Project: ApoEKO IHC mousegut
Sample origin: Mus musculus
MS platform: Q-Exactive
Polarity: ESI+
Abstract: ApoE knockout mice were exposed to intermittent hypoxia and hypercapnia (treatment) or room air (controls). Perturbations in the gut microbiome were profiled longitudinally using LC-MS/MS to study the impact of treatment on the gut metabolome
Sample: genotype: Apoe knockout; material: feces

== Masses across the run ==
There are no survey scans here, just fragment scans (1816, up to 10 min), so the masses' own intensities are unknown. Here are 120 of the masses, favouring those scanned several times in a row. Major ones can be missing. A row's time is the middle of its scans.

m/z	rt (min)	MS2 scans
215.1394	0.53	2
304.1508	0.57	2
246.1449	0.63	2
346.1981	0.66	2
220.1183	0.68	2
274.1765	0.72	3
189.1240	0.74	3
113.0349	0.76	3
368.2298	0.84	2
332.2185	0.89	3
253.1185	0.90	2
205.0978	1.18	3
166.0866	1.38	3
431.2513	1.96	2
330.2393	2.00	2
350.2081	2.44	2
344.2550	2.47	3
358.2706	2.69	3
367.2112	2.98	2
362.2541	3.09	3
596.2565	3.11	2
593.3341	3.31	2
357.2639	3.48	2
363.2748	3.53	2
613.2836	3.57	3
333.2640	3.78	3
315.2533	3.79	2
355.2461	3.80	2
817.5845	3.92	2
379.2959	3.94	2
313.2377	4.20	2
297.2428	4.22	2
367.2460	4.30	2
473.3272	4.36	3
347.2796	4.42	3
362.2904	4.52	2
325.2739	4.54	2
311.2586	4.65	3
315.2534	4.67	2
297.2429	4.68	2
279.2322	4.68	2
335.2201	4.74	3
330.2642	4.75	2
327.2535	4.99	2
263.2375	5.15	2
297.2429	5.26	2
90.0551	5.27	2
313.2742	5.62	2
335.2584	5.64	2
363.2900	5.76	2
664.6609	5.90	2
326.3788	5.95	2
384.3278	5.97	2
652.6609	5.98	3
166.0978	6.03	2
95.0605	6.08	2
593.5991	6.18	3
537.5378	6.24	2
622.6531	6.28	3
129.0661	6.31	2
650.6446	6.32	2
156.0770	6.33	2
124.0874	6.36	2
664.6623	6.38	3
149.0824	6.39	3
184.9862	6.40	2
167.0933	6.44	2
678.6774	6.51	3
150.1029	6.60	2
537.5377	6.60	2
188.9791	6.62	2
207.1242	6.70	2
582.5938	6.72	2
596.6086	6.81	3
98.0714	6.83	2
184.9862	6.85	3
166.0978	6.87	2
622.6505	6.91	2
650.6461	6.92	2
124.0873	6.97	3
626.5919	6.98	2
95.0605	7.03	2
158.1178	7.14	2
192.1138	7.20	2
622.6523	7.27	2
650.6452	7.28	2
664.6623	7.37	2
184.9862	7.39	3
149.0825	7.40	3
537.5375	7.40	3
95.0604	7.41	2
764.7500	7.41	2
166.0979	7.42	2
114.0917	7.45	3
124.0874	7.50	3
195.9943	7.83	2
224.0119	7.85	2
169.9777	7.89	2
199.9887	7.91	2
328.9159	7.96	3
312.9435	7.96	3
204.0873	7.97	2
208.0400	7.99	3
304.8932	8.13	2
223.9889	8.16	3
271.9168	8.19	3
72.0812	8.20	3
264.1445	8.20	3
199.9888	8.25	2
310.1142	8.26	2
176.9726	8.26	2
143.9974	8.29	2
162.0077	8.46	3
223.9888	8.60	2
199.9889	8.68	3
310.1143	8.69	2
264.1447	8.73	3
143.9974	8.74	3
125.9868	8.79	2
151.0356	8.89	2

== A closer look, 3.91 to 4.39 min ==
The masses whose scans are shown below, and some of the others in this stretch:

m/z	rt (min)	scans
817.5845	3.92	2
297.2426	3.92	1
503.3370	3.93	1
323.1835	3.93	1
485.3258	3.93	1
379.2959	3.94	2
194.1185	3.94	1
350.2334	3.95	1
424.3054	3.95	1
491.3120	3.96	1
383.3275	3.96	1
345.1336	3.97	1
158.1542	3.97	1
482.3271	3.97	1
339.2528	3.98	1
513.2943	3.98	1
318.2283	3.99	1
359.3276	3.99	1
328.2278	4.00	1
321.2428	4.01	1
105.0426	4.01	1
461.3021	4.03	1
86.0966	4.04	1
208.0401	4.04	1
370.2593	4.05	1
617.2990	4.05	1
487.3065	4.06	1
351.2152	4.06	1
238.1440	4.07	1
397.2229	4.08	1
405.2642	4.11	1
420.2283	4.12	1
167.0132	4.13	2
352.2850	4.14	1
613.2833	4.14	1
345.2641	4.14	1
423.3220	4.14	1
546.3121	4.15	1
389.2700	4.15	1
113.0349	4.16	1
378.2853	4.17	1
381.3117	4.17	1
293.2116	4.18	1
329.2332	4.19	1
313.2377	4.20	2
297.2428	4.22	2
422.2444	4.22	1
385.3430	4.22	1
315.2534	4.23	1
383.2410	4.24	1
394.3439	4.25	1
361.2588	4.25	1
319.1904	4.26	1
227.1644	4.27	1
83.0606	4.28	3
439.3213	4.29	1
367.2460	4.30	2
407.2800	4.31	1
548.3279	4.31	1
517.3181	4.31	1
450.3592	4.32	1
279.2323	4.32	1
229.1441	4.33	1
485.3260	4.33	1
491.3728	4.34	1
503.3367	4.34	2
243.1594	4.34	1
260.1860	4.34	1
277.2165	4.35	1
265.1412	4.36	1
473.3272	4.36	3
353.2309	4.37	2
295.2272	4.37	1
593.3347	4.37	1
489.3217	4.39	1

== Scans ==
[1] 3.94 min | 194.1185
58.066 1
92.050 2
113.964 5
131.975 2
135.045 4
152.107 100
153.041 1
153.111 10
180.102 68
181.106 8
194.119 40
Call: Tentatively fusaric acid methyl ester, CCCCc1ccc(C(=O)OC)nc1 (C11H15NO2, [M+H]+). Class: Pyridines and derivatives.
Annotated peaks:
  152.107: C9H14NO+ (loss of C2H2O)
  180.102: C10H14NO2+ (loss of CH2)
  194.119: C11H16NO2+ precursor
Ranked candidates for C11H15NO2 [M+H]+:
  fusaric acid methyl ester, CCCCc1ccc(C(=O)OC)nc1 (54%)
  other (46%)

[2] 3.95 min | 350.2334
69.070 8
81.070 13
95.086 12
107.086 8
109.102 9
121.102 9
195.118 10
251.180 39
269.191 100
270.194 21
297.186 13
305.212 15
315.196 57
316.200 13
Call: Tentatively CC(C)(O)c1ccc2c(c1)C(O)CC1C(C)(C(=O)O)CCCC21C or a related isomer (C20H28O4, [M+NH4]+).
Annotated peaks:
  69.070: C5H9+
  81.070: C6H9+
  95.086: C7H11+
  107.086: C8H11+
  109.102: C8H13+
  121.102: C9H13+
  251.180: C19H23+
  269.191: C19H25O+
  297.186: C20H25O2+ (loss of 2 H2O + NH3)
  305.212: C19H29O3+ (loss of CH3NO)
  315.196: C20H27O3+ (loss of H2O + NH3)
Ranked candidates for C20H28O4 [M+NH4]+:
  CC(C)(O)c1ccc2c(c1)C(O)CC1C(C)(C(=O)O)CCCC21C (27%)
  CC(CO)c1ccc2c(c1)C(O)CC1C(C)(C(=O)O)CCCC21C (12%)
  1beta,7beta-Dihydroxydehydroabietic acid, CC(C)c1ccc2c(c1)C(O)CC1C(C)(C(=O)O)CCC(O)C21C (5%)
  CC(C)(O)c1ccc2c(c1)CCC1C(C)(C(=O)O)CCC(O)C21C (3%)
  CC(O)(CO)c1ccc2c(c1)CCC1C(C)(C(=O)O)CCCC21C (3%)
  other (50%)

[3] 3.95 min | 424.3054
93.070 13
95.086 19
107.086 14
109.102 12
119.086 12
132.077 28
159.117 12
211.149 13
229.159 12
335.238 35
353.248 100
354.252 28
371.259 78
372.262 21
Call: [M+NH4]+ of C24H38O5; probably 3-Dehydrocholic acid, CC(CCC(=O)O)C1CCC2C3C(O)CC4CC(=O)CCC4(C)C3CC(O)C12C or a near isomer.
Annotated peaks:
  93.070: C7H9+
  95.086: C7H11+
  107.086: C8H11+
  109.102: C8H13+
  119.086: C9H11+
  159.117: C12H15+
  211.149: C16H19+
  229.159: C16H21O+
  335.238: C24H31O+
  353.248: C24H33O2+
  371.259: C24H35O3+ (loss of 2 H2O + NH3)
Ranked candidates for C24H38O5 [M+NH4]+:
  3-Dehydrocholic acid, CC(CCC(=O)O)C1CCC2C3C(O)CC4CC(=O)CCC4(C)C3CC(O)C12C (37%)
  other (63%)

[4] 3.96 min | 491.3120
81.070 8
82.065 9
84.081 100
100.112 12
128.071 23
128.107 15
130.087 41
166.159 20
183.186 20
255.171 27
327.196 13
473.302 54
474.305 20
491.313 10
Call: Best ion formula, uncertain: C27H43N2O6+.
Annotated peaks:
  81.070: C6H9+
  82.065: C5H8N+
  84.081: C5H10N+
  100.112: C6H14N+
  128.071: C6H10NO2+
  128.107: C7H14NO+
  130.087: C6H12NO2+
  166.159: C11H20N+
  183.186: C11H23N2+
  255.171: C13H23N2O3+
  327.196: C21H27O3+ (loss of C6H16N2O3)
  473.302: C27H41N2O5+ (loss of H2O)
  491.313: C27H43N2O6+ precursor

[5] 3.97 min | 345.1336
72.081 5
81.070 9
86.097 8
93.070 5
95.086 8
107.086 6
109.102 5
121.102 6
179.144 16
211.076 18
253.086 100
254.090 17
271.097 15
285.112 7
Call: Ion formula C19H21O6+; adduct and structure open.
Annotated peaks:
  81.070: C6H9+
  93.070: C7H9+
  95.086: C7H11+
  107.086: C8H11+
  109.102: C8H13+
  121.102: C9H13+
  211.076: C14H11O2+ (loss of C5H10O4)
  253.086: C16H13O3+ (loss of C3H8O3)
  271.097: C16H15O4+ (loss of C3H6O2)
  285.112: C17H17O4+ (loss of C2H4O2)

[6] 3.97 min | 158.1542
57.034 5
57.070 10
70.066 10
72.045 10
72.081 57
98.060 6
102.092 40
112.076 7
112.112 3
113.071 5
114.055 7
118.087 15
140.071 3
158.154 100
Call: Likely formula C9H19NO ([M+H]+, ion C9H20NO+).
Annotated peaks:
  57.034: C3H5O+ (loss of C6H15N)
  57.070: C4H9+ (loss of C5H11NO)
  70.066: C4H8N+ (loss of C5H12O)
  72.045: C3H6NO+ (loss of C6H14)
  72.081: C4H10N+ (loss of C5H10O)
  102.092: C5H12NO+ (loss of C4H8)
  112.112: C7H14N+ (loss of C2H6O)
  158.154: C9H20NO+ precursor

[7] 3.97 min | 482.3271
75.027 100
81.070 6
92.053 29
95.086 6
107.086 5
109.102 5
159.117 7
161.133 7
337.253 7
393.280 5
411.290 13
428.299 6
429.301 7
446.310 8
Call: Small ions: 161.133 C12H17+, 159.117 C12H15+, 109.102 C8H13+, 95.086 C7H11+, 81.070 C6H9+. No formula scored well. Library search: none.

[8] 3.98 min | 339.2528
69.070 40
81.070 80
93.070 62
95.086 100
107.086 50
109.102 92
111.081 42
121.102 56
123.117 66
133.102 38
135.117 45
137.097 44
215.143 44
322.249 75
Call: Ion formula C20H35O4+; adduct and structure open.
Annotated peaks:
  69.070: C5H9+
  81.070: C6H9+
  93.070: C7H9+
  95.086: C7H11+
  107.086: C8H11+
  109.102: C8H13+
  111.081: C7H11O+
  121.102: C9H13+
  123.117: C9H15+
  133.102: C10H13+
  135.117: C10H15+
  137.097: C9H13O+

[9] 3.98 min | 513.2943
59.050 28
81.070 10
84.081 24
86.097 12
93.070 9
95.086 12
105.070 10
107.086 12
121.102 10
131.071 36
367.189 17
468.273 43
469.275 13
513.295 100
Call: Best ion formula, uncertain: C27H42N2NaO6+. This ion alone may not settle the call.
Annotated peaks:
  59.050: C3H7O+
  81.070: C6H9+
  84.081: C5H10N+
  86.097: C5H12N+
  93.070: C7H9+
  95.086: C7H11+
  105.070: C8H9+
  107.086: C8H11+
  121.102: C9H13+
  131.071: C6H11O3+
  468.273: C26H39NNaO5+ (loss of CH3NO)
  513.295: C27H42N2NaO6+ precursor

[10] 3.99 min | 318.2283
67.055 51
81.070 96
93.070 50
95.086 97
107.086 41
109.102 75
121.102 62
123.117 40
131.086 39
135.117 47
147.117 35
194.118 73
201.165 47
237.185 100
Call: Ion formula C16H32NO5+; adduct and structure open.
Annotated peaks:
  67.055: C5H7+
  81.070: C6H9+
  93.070: C7H9+
  95.086: C7H11+
  107.086: C8H11+
  109.102: C8H13+
  121.102: C9H13+
  123.117: C9H15+ (loss of C7H17NO5)
  131.086: C10H11+
  135.117: C10H15+
  147.117: C11H15+
  201.165: C15H21+
  237.185: C15H25O2+

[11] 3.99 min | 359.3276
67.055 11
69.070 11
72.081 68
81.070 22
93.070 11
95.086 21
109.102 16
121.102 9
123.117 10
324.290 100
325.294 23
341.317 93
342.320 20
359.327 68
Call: Likely formula C20H42N2O3 ([M+H]+, ion C20H43N2O3+).
Annotated peaks:
  67.055: C5H7+
  69.070: C5H9+
  72.081: C4H10N+
  81.070: C6H9+
  93.070: C7H9+
  95.086: C7H11+
  109.102: C8H13+
  121.102: C9H13+
  123.117: C9H15+
  324.290: C20H38NO2+ (loss of H2O + NH3)
  341.317: C20H41N2O2+ (loss of H2O)
  359.327: C20H43N2O3+ precursor
Ranked candidates for C20H42N2O3 [M+H]+:
  NCCCCNC(=O)CCCCCCCCC(O)CCCCCCO (in silico) (9%)
  NCCCCNC(=O)CCCCCCCC(O)CCCCCCCO (in silico) (7%)
  other (84%)

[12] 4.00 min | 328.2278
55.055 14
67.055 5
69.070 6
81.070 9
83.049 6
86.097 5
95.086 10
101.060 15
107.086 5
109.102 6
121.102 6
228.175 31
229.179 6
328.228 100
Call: Best ion formula, uncertain: C21H30NO2+.
Annotated peaks:
  55.055: C4H7+
  67.055: C5H7+
  69.070: C5H9+
  81.070: C6H9+
  83.049: C5H7O+
  86.097: C5H12N+
  95.086: C7H11+
  101.060: C5H9O2+
  107.086: C8H11+
  109.102: C8H13+
  121.102: C9H13+
  228.175: C16H22N+ (loss of C5H8O2)
  328.228: C21H30NO2+ precursor

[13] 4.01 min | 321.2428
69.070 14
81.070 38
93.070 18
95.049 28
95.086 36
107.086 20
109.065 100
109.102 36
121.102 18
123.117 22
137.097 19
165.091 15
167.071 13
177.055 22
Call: Ion formula C20H33O3+; adduct and structure open.
Annotated peaks:
  69.070: C5H9+
  81.070: C6H9+
  93.070: C7H9+
  95.049: C6H7O+
  95.086: C7H11+
  107.086: C8H11+
  109.065: C7H9O+
  109.102: C8H13+
  121.102: C9H13+
  123.117: C9H15+ (loss of C11H18O3)
  137.097: C9H13O+ (loss of C11H20O2)
  165.091: C10H13O2+ (loss of C10H20O)
  167.071: C9H11O3+ (loss of C11H22)

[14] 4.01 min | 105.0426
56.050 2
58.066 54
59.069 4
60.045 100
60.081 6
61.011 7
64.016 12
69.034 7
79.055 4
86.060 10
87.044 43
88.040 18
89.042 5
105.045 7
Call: Ion formula C4H6N2Na+; adduct and structure open. This ion alone may not settle the call. Much of the strong signal is not assigned to this ion.

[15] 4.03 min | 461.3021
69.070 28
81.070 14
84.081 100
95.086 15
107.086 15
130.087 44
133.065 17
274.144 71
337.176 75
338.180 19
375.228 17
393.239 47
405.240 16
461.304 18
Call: Likely formula C26H40N2O5 ([M+H]+, ion C26H41N2O5+).
Annotated peaks:
  69.070: C5H9+
  81.070: C6H9+
  84.081: C5H10N+
  95.086: C7H11+
  107.086: C8H11+
  130.087: C6H12NO2+
  133.065: C9H9O+
  274.144: C16H20NO3+ (loss of C10H21NO2)
  337.176: C17H25N2O5+ (loss of C9H16)
  375.228: C21H31N2O4+ (loss of C5H10O)
  393.239: C21H33N2O5+ (loss of C5H8)
  405.240: C22H33N2O5+ (loss of C4H8)
  461.304: C26H41N2O5+ precursor

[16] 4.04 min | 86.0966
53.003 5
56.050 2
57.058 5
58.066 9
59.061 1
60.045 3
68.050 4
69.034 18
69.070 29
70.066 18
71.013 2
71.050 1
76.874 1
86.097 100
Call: Likely formula C5H11N ([M+H]+, ion C5H12N+).
Annotated peaks:
  56.050: C3H6N+ (loss of C2H6)
  58.066: C3H8N+ (loss of C2H4)
  69.070: C5H9+ (loss of NH3)
  70.066: C4H8N+ (loss of CH4)
  86.097: C5H12N+ precursor
Ranked candidates for C5H11N [M+H]+:
  Piperidine, C1CCNCC1 (33%)
  pentan-2-imine, CCCC(C)=N (9%)
  other (58%)

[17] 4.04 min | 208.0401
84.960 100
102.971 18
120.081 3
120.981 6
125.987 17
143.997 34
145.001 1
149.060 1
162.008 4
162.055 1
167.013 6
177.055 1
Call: Likely calcium adduct ion: CaC7H10N3O2+.

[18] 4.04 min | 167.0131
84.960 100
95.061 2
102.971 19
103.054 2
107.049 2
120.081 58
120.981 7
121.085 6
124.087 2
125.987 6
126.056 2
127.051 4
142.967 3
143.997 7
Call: Likely calcium adduct ion: CaC5H7N2O2+. A better scan would help confirm this.

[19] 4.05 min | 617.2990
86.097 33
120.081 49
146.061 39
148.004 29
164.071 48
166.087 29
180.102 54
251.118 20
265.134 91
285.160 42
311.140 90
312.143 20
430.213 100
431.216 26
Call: Likely formula C34H40N4O7 ([M+H]+, ion C34H41N4O7+).
Annotated peaks:
  86.097: C5H12N+
  120.081: C8H10N+
  146.061: C9H8NO+
  164.071: C9H10NO2+
  166.087: C9H12NO2+
  180.102: C10H14NO2+
  251.118: C16H15N2O+
  265.134: C17H17N2O+
  285.160: C17H21N2O2+
  311.140: C18H19N2O3+
  430.213: C26H28N3O3+ (loss of C8H13NO4)
Ranked candidates for C34H40N4O7 [M+H]+:
  C=CC1=C(C)C(Cc2[nH]c(C3c4[nH]c(Cc5[nH]c(C=O)c(C)c5CC)c(C)c4C(O)C3C(=O)O)c(CCC(=O)O)c2C)NC1=O (in silico) (11%)
  other (89%)

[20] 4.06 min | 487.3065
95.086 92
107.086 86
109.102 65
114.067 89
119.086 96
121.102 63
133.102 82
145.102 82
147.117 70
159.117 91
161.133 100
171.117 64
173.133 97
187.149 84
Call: Small ions: 173.133 C13H17+, 171.117 C13H15+, 161.133 C12H17+, 159.117 C12H15+, 147.117 C11H15+, 145.102 C11H13+, 133.102 C10H13+, 121.102 C9H13+, 119.086 C9H11+, 114.067 C4H8N3O+, 109.102 C8H13+, 107.086 C8H11+, 95.086 C7H11+. No formula scored well. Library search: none.

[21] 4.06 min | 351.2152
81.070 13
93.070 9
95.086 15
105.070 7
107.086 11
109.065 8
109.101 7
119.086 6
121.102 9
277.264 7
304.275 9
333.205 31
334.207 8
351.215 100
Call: Likely formula C18H32O5 ([M+Na]+, ion C18H32NaO5+). This ion alone may not settle the call.
Annotated peaks:
  81.070: C6H9+
  93.070: C7H9+
  95.086: C7H11+
  105.070: C8H9+
  107.086: C8H11+
  109.065: C7H9O+
  109.101: C8H13+
  119.086: C9H11+
  121.102: C9H13+
  333.205: C18H30NaO4+ (loss of H2O)
  351.215: C18H32NaO5+ precursor

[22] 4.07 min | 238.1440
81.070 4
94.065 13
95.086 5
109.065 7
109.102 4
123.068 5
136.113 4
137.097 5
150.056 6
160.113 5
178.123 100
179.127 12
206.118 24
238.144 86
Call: Likely formula C13H19NO3 ([M+H]+, ion C13H20NO3+).
Annotated peaks:
  81.070: C6H9+ (loss of C7H11NO3)
  94.065: C6H8N+ (loss of C7H12O3)
  95.086: C7H11+ (loss of C6H9NO3)
  109.065: C7H9O+ (loss of C6H11NO2)
  137.097: C9H13O+ (loss of C4H7NO2)
  150.056: C8H8NO2+ (loss of C5H12O)
  160.113: C11H14N+ (loss of C2H6O3)
  178.123: C11H16NO+ (loss of C2H4O2)
  206.118: C12H16NO2+ (loss of CH4O)
  238.144: C13H20NO3+ precursor

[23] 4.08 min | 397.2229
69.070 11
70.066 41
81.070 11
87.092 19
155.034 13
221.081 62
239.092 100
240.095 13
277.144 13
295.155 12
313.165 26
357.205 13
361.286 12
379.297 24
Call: Small ions: 155.034 C7H7O4+, 87.092 C4H11N2+, 81.070 C6H9+, 70.066 C4H8N+, 69.070 C5H9+. No formula scored well. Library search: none.

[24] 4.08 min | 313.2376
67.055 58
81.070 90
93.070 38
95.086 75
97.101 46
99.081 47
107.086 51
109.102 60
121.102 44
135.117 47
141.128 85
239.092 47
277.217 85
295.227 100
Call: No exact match. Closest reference: FA 18:2;O ([M+H]+ 297.2424), shifted by +15.9949 (+O). Likely C18H32O4, observed as [M+H]+. The link is tentative.
Annotated peaks:
  67.055: C5H7+
  81.070: C6H9+
  93.070: C7H9+
  95.086: C7H11+
  97.101: C7H13+
  99.081: C6H11O+
  107.086: C8H11+
  109.102: C8H13+
  121.102: C9H13+ (loss of C9H20O4)
  135.117: C10H15+ (loss of C8H18O4)
  277.217: C18H29O2+ (loss of 2 H2O)
  295.227: C18H31O3+ (loss of H2O)

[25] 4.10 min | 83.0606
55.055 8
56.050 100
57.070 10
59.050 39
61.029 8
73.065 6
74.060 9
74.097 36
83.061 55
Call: Tentatively Fomepizole, Cc1cn[nH]c1 (C4H6N2, [M+H]+).
Annotated peaks:
  56.050: C3H6N+ (loss of HCN)
  83.061: C4H7N2+ precursor
Ranked candidates for C4H6N2 [M+H]+:
  Fomepizole, Cc1cn[nH]c1 (63%)
  4-methylimidazole, Cc1cnc[nH]1 (6%)
  other (31%)

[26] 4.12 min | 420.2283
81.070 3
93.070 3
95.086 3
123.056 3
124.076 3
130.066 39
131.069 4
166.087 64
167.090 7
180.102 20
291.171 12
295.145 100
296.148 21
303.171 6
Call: Likely formula C25H29N3O3 ([M+H]+, ion C25H30N3O3+).
Annotated peaks:
  130.066: C9H8N+
  166.087: C9H12NO2+
  180.102: C10H14NO2+
  291.171: C16H23N2O3+ (loss of C9H7N)
  295.145: C18H19N2O2+ (loss of C7H11NO)
  303.171: C17H23N2O3+ (loss of C8H7N)

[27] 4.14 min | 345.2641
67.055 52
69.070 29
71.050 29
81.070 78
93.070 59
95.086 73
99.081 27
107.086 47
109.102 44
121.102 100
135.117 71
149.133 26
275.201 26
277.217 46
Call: Small ions: 135.117 C10H15+, 121.102 C9H13+, 109.102 C8H13+, 107.086 C8H11+, 99.081 C6H11O+, 95.086 C7H11+, 93.070 C7H9+, 81.070 C6H9+, 71.050 C4H7O+, 69.070 C5H9+, 67.055 C5H7+. No formula scored well. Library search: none.

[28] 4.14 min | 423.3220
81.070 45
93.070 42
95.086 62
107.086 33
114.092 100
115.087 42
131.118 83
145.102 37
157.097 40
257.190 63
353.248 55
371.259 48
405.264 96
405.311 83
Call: Precursor loses H2O to 405.311. Small ions: 145.102 C11H13+, 131.118 C6H15N2O+, 115.087 C5H11N2O+, 114.092 C6H12NO+, 107.086 C8H11+, 95.086 C7H11+, 93.070 C7H9+, 81.070 C6H9+. No formula scored well. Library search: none.

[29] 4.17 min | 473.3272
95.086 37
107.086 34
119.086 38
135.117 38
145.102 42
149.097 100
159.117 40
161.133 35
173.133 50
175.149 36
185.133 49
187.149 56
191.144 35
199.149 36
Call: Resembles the [M+H]+ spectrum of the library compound (C=C(C)C1CCC2(C(=O)O)CCC3(C)C(CCC4C5(C)CCC(=O)C(C)(C)C5C(O)CC43C)C12, m/z 471.3469); the precursor differs by +O -CH2. So [M+H]+ of C29H44O5. The formula is firmer than the structure.
Annotated peaks:
  95.086: C7H11+
  107.086: C8H11+
  119.086: C9H11+
  135.117: C10H15+
  145.102: C11H13+
  149.097: C10H13O+
  159.117: C12H15+
  161.133: C12H17+
  173.133: C13H17+
  175.149: C13H19+
  185.133: C14H17+
  187.149: C14H19+
  191.144: C13H19O+
  199.149: C15H19+

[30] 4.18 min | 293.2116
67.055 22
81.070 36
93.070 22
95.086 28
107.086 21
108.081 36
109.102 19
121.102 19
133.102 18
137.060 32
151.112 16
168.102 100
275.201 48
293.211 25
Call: Ion formula C18H29O3+; adduct and structure open. Class: Fatty Acyls.
Annotated peaks:
  67.055: C5H7+
  81.070: C6H9+
  93.070: C7H9+
  95.086: C7H11+ (loss of C11H18O3)
  107.086: C8H11+ (loss of C10H18O3)
  109.102: C8H13+ (loss of C10H16O3)
  121.102: C9H13+ (loss of C9H16O3)
  133.102: C10H13+ (loss of C8H16O3)
  137.060: C8H9O2+ (loss of C10H20O)
  151.112: C10H15O+ (loss of C8H14O2)
  275.201: C18H27O2+ (loss of H2O)
  293.211: C18H29O3+ precursor

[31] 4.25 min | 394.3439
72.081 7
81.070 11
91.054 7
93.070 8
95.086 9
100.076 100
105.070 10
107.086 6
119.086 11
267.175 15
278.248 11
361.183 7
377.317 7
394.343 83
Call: Likely formula C23H43N3O2 ([M+H]+, ion C23H44N3O2+).
Annotated peaks:
  72.081: C4H10N+
  81.070: C6H9+
  91.054: C7H7+
  93.070: C7H9+
  95.086: C7H11+
  100.076: C5H10NO+
  105.070: C8H9+
  107.086: C8H11+
  119.086: C9H11+
  278.248: C18H32NO+ (loss of C5H12N2O)
  377.317: C23H41N2O2+ (loss of NH3)
  394.343: C23H44N3O2+ precursor
Ranked candidates for C23H43N3O2 [M+H]+:
  CCCCCC=CCC=CCCCC(=O)NCCCCNCCCNC(C)=O (in silico) (14%)
  other (86%)

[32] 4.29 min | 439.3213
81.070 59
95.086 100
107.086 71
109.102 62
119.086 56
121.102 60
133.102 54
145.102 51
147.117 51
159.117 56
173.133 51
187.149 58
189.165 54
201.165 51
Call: Ion formula C29H43O3+; adduct and structure open.
Annotated peaks:
  81.070: C6H9+
  95.086: C7H11+
  107.086: C8H11+
  109.102: C8H13+
  119.086: C9H11+
  121.102: C9H13+
  133.102: C10H13+
  145.102: C11H13+
  147.117: C11H15+
  159.117: C12H15+
  173.133: C13H17+
  187.149: C14H19+
  189.165: C14H21+
  201.165: C15H21+

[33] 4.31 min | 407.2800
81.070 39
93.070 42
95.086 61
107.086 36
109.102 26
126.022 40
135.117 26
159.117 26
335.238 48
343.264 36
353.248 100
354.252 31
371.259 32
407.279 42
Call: Likely formula C24H38O5 ([M+H]+, ion C24H39O5+). Class: Steroids and steroid derivatives.
Annotated peaks:
  81.070: C6H9+
  93.070: C7H9+
  95.086: C7H11+
  107.086: C8H11+
  109.102: C8H13+
  135.117: C10H15+
  159.117: C12H15+
  335.238: C24H31O+
  343.264: C23H35O2+ (loss of CH2O2 + H2O)
  353.248: C24H33O2+ (loss of 3 H2O)
  371.259: C24H35O3+ (loss of 2 H2O)
  407.279: C24H39O5+ precursor
Ranked candidates for C24H38O5 [M+H]+:
  CC(CCC(=O)O)C1CCC2C3C(=O)C(O)C4CC(O)CCC4(C)C3CCC12C (14%)
  3alpha,12beta-Dihydroxy-11-oxo-5beta-cholan-24-oic Acid, CC(CCC(=O)O)C1CCC2C3CCC4CC(O)CCC4(C)C3C(=O)C(O)C12C (6%)
  7-Ketodeoxycholic acid, CC(CCC(=O)O)C1CCC2C3C(=O)CC4CC(O)CCC4(C)C3CC(O)C12C (4%)
  CC(CCC(=O)O)C1CCC2C3CCC4CC(O)CCC4(C)C3CC(=O)OC12C (4%)
  other (72%)

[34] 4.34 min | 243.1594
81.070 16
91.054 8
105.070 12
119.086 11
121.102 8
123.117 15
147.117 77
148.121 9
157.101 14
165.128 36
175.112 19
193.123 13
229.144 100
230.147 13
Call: Tentatively the lipid FA 12:2;O2 methyl ester (C13H22O4, [M+H]+).
Annotated peaks:
  81.070: C6H9+ (loss of C7H14O4)
  91.054: C7H7+
  105.070: C8H9+
  119.086: C9H11+
  121.102: C9H13+ (loss of C4H10O4)
  123.117: C9H15+ (loss of C4H8O4)
  147.117: C11H15+
  157.101: C12H13+
  165.128: C11H17O+ (loss of C2H6O3)
  175.112: C12H15O+
  193.123: C12H17O2+
  229.144: C12H21O4+ (loss of CH2)

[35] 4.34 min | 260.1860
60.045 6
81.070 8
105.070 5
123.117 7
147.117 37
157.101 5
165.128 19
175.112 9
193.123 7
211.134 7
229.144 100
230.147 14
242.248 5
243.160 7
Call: Comes out with scan 34, and the two masses fit one molecule, C13H22O4, as [M+H]+ there and [M+NH4]+ here. So this ion is probably C13H26NO4+.
Annotated peaks:
  81.070: C6H9+ (loss of C7H17NO4)
  105.070: C8H9+
  123.117: C9H15+ (loss of C4H11NO4)
  147.117: C11H15+
  157.101: C12H13+
  165.128: C11H17O+
  175.112: C12H15O+
  193.123: C12H17O2+
  211.134: C12H19O3+
  229.144: C12H21O4+ (loss of CH5N)
  243.160: C13H23O4+ (loss of NH3)

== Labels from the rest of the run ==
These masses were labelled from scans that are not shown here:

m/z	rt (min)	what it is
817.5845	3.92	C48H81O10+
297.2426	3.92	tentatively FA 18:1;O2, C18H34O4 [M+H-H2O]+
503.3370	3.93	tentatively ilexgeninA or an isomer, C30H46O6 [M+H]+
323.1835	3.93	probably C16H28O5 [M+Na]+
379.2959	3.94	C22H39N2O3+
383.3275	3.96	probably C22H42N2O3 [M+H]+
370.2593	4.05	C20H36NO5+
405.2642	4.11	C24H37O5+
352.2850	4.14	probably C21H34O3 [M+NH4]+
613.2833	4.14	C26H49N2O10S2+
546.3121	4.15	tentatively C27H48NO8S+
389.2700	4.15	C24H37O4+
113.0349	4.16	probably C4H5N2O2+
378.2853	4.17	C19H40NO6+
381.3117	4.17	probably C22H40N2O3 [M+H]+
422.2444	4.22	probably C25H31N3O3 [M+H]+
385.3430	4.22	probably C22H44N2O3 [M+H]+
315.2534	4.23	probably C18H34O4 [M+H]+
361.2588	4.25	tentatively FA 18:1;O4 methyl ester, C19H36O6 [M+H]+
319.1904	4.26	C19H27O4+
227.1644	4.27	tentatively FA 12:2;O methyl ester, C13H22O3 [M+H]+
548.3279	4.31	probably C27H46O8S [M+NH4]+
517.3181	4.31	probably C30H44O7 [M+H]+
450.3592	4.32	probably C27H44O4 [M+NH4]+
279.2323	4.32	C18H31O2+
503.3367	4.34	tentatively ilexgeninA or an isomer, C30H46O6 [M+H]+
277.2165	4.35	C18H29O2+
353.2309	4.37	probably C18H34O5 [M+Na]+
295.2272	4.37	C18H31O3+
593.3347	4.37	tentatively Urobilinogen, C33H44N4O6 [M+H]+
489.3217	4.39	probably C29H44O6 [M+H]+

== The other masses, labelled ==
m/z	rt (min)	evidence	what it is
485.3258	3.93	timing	probably [M+H-H2O]+ of the molecule that gives 503.3370 (tentatively ilexgeninA or an isomer)
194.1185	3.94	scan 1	tentatively fusaric acid methyl ester, C11H15NO2 [M+H]+
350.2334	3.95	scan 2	tentatively CC(C)(O)c1ccc2c(c1)C(O)CC1C(C)(C(=O)O)CCCC21C or an isomer, C20H28O4 [M+NH4]+
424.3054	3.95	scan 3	likely 3-Dehydrocholic acid or an isomer, C24H38O5 [M+NH4]+
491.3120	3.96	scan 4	tentatively C27H43N2O6+
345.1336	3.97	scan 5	C19H21O6+
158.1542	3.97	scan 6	probably C9H19NO [M+H]+
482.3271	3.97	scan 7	no label
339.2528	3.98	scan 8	C20H35O4+
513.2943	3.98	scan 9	tentatively C27H42N2NaO6+
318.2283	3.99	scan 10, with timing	probably [M+NH4]+ of the molecule that gives 323.1835 (C16H28O5)
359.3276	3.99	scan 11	probably C20H42N2O3 [M+H]+
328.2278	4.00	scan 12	tentatively C21H30NO2+
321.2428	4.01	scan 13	C20H33O3+
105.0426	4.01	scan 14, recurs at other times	probably C4H6N2Na+ (the spectrum may be mixed) (perhaps background, or a peak's tail)
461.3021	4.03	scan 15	probably C26H40N2O5 [M+H]+
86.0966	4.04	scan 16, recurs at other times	probably C5H11N [M+H]+ (perhaps background, or a peak's tail)
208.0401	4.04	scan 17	probably a calcium adduct ion
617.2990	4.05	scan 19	probably C34H40N4O7 [M+H]+
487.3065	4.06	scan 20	no label
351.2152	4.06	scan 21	probably C18H32O5 [M+Na]+
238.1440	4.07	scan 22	probably C13H19NO3 [M+H]+
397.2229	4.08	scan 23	no label
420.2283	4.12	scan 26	probably C25H29N3O3 [M+H]+
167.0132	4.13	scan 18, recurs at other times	probably a calcium adduct ion (perhaps background, or a peak's tail)
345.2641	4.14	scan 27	no label
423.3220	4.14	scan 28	no label
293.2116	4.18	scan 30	C18H29O3+
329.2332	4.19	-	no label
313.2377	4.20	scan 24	probably C18H32O4 [M+H]+
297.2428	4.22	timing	probably [M+H-H2O]+ of the molecule that gives 315.2534 (C18H34O4)
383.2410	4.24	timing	probably [M+Na]+ of the molecule that gives 361.2588 (tentatively FA 18:1;O4 methyl ester)
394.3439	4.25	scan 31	probably C23H43N3O2 [M+H]+
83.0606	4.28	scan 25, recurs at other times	tentatively Fomepizole, C4H6N2 [M+H]+ (perhaps background, or a peak's tail)
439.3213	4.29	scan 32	C29H43O3+
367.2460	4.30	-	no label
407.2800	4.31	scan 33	probably C24H38O5 [M+H]+
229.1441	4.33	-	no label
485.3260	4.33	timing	probably [M+H-H2O]+ of the molecule that gives 503.3367 (tentatively ilexgeninA or an isomer)
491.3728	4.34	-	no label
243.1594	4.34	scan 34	tentatively FA 12:2;O2 methyl ester, C13H22O4 [M+H]+
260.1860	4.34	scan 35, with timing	probably [M+NH4]+ of the molecule that gives 243.1594 (tentatively FA 12:2;O2 methyl ester)
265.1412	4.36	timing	probably [M+Na]+ of the molecule that gives 243.1594 (tentatively FA 12:2;O2 methyl ester)
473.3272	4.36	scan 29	probably C29H44O5 [M+H]+

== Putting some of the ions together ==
- At 3.93 min, 2 masses probably come from one molecule, tentatively ilexgeninA or an isomer (C30H46O6): 503.3370 [M+H]+ and 485.3258 [M+H-H2O]+.
- At 3.93 min, 2 masses probably come from one molecule, C16H28O5: 323.1835 [M+Na]+ and 318.2283 [M+NH4]+.
- At 4.23 min, 2 masses probably come from one molecule, C18H34O4: 315.2534 [M+H]+ and 297.2428 [M+H-H2O]+.
- At 4.25 min, 2 masses probably come from one molecule, tentatively FA 18:1;O4 methyl ester (C19H36O6): 361.2588 [M+H]+ and 383.2410 [M+Na]+.
- At 4.34 min, 2 masses probably come from one molecule, tentatively ilexgeninA or an isomer (C30H46O6): 503.3367 [M+H]+ and 485.3260 [M+H-H2O]+.
- At 4.34 min, 3 masses probably come from one molecule, tentatively FA 12:2;O2 methyl ester (C13H22O4): 243.1594 [M+H]+, 265.1412 [M+Na]+ and 260.1860 [M+NH4]+.